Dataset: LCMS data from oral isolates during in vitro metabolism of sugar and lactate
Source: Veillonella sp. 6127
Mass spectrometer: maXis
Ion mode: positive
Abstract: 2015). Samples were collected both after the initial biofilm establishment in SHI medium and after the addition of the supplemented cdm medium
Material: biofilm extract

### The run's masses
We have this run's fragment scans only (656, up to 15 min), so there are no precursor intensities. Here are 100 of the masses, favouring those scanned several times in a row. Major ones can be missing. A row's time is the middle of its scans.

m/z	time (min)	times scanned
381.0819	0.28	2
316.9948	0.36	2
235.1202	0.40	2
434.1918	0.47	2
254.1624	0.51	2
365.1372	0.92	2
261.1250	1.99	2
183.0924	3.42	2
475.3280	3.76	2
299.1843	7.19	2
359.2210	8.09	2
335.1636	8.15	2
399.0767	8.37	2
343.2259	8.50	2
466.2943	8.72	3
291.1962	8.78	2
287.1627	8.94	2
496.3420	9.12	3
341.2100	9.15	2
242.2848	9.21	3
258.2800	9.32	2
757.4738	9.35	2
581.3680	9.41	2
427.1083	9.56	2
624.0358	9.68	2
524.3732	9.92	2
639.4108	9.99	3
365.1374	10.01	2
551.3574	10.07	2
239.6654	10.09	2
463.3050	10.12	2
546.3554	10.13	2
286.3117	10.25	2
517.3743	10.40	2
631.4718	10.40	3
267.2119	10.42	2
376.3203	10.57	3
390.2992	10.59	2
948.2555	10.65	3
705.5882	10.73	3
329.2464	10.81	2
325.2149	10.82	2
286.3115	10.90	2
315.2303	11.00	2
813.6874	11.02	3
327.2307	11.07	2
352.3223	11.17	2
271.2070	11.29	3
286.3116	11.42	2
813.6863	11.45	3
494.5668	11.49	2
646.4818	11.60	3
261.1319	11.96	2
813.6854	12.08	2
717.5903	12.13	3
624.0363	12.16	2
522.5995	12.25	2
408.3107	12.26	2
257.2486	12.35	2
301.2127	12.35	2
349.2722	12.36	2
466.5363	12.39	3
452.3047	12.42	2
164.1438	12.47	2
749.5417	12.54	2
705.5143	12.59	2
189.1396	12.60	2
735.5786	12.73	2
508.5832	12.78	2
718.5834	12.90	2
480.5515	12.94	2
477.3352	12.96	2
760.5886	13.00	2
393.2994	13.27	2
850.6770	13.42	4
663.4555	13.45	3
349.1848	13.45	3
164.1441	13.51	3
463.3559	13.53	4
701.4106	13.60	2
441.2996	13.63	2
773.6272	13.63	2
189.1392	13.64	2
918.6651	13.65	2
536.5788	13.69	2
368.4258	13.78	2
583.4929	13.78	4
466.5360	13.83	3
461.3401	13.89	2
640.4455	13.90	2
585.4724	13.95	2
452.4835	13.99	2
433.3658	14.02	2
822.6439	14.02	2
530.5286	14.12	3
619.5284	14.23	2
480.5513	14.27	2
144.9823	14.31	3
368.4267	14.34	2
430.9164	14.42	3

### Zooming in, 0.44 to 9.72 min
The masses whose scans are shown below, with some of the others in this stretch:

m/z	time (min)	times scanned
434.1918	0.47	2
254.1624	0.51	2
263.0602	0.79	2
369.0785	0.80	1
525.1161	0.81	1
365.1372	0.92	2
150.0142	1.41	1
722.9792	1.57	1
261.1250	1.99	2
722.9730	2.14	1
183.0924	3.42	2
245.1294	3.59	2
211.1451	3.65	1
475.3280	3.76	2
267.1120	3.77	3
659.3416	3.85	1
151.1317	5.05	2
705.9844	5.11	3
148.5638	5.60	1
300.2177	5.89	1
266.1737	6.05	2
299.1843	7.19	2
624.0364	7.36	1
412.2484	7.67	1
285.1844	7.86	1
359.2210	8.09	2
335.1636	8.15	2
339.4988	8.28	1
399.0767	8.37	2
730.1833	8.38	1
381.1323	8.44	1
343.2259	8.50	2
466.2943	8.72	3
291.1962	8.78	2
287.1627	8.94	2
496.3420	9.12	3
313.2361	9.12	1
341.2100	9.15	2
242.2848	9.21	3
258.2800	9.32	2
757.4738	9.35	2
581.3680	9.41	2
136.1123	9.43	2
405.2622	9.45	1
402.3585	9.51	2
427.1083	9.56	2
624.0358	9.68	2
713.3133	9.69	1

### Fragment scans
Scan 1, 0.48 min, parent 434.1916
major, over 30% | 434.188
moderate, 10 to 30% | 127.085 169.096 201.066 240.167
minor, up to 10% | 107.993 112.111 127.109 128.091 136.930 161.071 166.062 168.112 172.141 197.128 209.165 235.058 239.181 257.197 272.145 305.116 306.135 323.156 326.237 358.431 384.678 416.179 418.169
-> Losses from the precursor: H2O to 416.179. Low-mass fragments fit 112.111 C7H14N+. Ranked ion formulas (unconfirmed): C19H29N3NaO7+, score 0.08. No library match.

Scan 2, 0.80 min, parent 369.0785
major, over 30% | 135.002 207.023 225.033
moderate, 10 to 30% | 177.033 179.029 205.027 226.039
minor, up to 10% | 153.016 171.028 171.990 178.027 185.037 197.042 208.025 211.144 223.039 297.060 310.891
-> Losses from the precursor: C6H10O5 to 207.023. Ranked ion formulas (unconfirmed): C15H17N2O7S+, score 0.12. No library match.

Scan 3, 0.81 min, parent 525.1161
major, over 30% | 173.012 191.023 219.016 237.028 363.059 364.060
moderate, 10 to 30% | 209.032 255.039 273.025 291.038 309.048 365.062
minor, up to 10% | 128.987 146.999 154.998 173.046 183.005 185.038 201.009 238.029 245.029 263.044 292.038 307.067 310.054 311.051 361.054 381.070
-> Losses from the precursor: C6H10O5 to 363.059. Ranked ion formulas (unconfirmed): C22H25N2O11S+, score 0.08. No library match.

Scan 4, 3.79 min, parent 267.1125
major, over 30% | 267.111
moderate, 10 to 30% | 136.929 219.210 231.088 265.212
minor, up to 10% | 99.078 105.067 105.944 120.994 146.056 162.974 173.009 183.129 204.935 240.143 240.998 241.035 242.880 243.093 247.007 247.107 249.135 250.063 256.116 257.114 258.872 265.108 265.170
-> The ion is C14H16N2NaO2+. Another ion of the same compound would help confirm this.

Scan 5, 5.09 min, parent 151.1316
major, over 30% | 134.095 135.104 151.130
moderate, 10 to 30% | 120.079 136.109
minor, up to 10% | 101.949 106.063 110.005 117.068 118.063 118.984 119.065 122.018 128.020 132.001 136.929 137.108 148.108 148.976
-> Best ion formula, uncertain: C10H16N+. What was isolated is the M+1 isotope of that ion.

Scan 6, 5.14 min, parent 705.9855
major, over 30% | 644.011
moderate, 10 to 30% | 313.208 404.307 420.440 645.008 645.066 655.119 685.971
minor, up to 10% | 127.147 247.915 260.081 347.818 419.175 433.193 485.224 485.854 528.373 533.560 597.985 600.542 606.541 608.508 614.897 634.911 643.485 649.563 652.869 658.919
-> Losses from the precursor: HF to 685.971. Low-mass fragments fit 127.147 C9H19+. No formula scored well. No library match.

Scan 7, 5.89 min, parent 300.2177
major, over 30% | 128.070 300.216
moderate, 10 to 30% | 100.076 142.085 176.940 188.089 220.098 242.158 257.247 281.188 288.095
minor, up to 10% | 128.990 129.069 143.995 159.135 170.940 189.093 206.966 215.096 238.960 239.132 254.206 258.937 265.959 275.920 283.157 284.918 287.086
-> Best ion formula, uncertain: C16H30NO4+.

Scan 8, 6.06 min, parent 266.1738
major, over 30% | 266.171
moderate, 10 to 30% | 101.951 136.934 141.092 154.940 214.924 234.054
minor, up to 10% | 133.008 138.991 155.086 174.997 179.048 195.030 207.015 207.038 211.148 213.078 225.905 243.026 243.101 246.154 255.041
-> The ion is C13H25NNaO3+. Another ion of the same compound would help confirm this.

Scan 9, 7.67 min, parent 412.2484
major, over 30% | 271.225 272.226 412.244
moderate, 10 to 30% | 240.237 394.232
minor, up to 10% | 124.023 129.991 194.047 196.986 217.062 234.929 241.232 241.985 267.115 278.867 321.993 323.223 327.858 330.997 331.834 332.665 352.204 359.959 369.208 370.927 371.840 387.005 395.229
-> Likely the lipid LPE 13:0 (C18H38NO7P, [M+H]+).
Peak assignments: m/z 196.986 C4H6O7P+; m/z 271.225 C16H31O3+ (C2H8NO4P lost); m/z 394.232 C18H37NO6P+ (H2O lost); m/z 412.244 C18H39NO7P+ precursor

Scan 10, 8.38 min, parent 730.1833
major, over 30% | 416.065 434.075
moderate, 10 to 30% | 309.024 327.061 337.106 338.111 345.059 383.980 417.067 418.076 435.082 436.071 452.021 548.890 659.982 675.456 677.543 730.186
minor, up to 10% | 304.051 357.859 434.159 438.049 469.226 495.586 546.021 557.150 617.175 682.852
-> Ranked ion formulas (unconfirmed): C30H36NO20+, score 0.24. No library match.

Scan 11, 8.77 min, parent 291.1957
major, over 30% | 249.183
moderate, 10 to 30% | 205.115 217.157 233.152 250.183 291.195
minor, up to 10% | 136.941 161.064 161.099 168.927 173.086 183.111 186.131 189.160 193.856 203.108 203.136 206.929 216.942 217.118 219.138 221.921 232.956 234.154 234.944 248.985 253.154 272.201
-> Best ion formula, uncertain: C18H27O3+.
Peak assignments: m/z 203.108 C13H15O2+ (C5H12O lost); m/z 217.157 C15H21O+ (C3H6O2 lost); m/z 219.138 C14H19O2+ (C4H8O lost); m/z 233.152 C15H21O2+ (C3H6O lost); m/z 249.183 C16H25O2+ (C2H2O lost); m/z 291.195 C18H27O3+ precursor

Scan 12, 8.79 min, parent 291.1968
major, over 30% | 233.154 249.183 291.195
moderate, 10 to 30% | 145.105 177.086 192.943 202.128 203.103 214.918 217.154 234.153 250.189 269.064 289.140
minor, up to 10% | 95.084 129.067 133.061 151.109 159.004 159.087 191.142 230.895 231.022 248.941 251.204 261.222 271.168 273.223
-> Best ion formula, uncertain: C18H27O3+. This scan alone may not settle the call.

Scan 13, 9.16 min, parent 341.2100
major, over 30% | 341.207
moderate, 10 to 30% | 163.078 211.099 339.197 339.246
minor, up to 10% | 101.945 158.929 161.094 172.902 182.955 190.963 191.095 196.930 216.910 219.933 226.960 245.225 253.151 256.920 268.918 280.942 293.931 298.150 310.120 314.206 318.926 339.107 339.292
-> Best ion formula, uncertain: C22H29O3+. This scan alone may not settle the call.

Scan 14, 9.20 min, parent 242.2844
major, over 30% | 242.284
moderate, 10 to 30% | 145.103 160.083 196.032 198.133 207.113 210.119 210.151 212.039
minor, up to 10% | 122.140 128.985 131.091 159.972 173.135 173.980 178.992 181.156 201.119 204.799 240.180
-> Best ion formula, uncertain: C16H36N+. This scan alone may not settle the call.

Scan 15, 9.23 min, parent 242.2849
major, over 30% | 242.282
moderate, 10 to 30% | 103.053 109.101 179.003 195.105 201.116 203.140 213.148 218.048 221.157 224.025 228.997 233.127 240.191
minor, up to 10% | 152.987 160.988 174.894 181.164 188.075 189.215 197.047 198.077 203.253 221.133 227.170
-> Best ion formula, uncertain: C16H36N+. This scan alone may not settle the call.

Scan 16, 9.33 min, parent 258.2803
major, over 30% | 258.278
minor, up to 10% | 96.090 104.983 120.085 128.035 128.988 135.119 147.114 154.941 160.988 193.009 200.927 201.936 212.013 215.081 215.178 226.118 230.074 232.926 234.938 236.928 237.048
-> Best ion formula, uncertain: C16H36NO+. This scan alone may not settle the call.

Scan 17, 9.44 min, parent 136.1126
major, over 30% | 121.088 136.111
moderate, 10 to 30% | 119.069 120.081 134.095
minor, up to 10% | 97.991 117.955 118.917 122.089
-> The ion is C9H14N+. This scan alone may not settle the call.
Peak assignments: m/z 120.081 C8H10N+ (CH4 lost); m/z 136.111 C9H14N+ precursor

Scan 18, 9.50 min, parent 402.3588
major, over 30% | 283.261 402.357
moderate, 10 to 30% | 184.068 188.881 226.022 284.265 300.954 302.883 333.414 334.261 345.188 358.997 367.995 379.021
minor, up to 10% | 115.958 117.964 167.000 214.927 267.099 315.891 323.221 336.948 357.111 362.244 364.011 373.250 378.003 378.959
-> Best ion formula, uncertain: C23H48NO4+. This scan alone may not settle the call.

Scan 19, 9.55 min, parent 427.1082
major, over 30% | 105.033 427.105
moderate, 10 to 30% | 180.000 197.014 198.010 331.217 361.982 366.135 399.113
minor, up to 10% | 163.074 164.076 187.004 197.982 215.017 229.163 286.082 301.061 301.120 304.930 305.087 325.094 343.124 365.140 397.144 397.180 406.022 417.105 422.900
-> Losses from the precursor: CO to 399.113. Ranked ion formulas (unconfirmed): C20H19N4O5S+, score 0.09. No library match.

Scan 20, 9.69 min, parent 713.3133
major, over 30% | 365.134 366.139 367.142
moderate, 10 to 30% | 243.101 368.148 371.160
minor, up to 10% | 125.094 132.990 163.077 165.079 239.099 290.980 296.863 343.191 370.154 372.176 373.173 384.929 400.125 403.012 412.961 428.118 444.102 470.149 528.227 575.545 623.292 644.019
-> No formula scored well. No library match.

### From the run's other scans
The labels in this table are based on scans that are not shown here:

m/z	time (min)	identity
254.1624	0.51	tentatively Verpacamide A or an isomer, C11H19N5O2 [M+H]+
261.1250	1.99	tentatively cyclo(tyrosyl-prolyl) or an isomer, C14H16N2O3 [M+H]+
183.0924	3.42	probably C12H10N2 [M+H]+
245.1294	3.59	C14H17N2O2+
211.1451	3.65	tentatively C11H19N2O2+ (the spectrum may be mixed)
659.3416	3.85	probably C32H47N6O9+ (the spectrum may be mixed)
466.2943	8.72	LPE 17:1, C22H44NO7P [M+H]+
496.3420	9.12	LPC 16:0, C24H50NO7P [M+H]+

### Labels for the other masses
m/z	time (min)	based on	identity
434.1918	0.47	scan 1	not assigned
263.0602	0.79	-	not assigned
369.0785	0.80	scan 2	not assigned
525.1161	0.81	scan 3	not assigned
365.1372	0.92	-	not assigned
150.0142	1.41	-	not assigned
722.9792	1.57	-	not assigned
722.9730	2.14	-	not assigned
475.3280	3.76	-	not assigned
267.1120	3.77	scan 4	probably C14H16N2NaO2+
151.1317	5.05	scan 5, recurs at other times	perhaps an isotope peak of C10H16N+ (perhaps background, or a peak's tail)
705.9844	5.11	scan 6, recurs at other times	not assigned (perhaps background, or a peak's tail)
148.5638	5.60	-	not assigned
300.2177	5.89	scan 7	tentatively C16H30NO4+
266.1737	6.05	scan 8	probably C13H25NNaO3+
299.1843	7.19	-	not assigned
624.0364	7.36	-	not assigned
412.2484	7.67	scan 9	likely LPE 13:0, C18H38NO7P [M+H]+, often an added standard
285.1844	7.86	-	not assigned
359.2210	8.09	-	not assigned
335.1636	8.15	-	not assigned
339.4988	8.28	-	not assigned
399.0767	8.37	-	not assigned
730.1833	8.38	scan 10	not assigned
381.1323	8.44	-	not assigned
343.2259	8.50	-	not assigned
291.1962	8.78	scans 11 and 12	tentatively C18H27O3+
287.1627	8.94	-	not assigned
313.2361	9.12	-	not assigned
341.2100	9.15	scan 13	tentatively C22H29O3+
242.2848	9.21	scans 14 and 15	tentatively C16H36N+
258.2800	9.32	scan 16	tentatively C16H36NO+
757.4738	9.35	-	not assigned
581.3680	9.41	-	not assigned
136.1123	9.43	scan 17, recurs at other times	probably C9H14N+ (perhaps background, or a peak's tail)
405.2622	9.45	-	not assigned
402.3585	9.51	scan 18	tentatively C23H48NO4+
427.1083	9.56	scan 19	not assigned
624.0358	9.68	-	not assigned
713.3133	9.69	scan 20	not assigned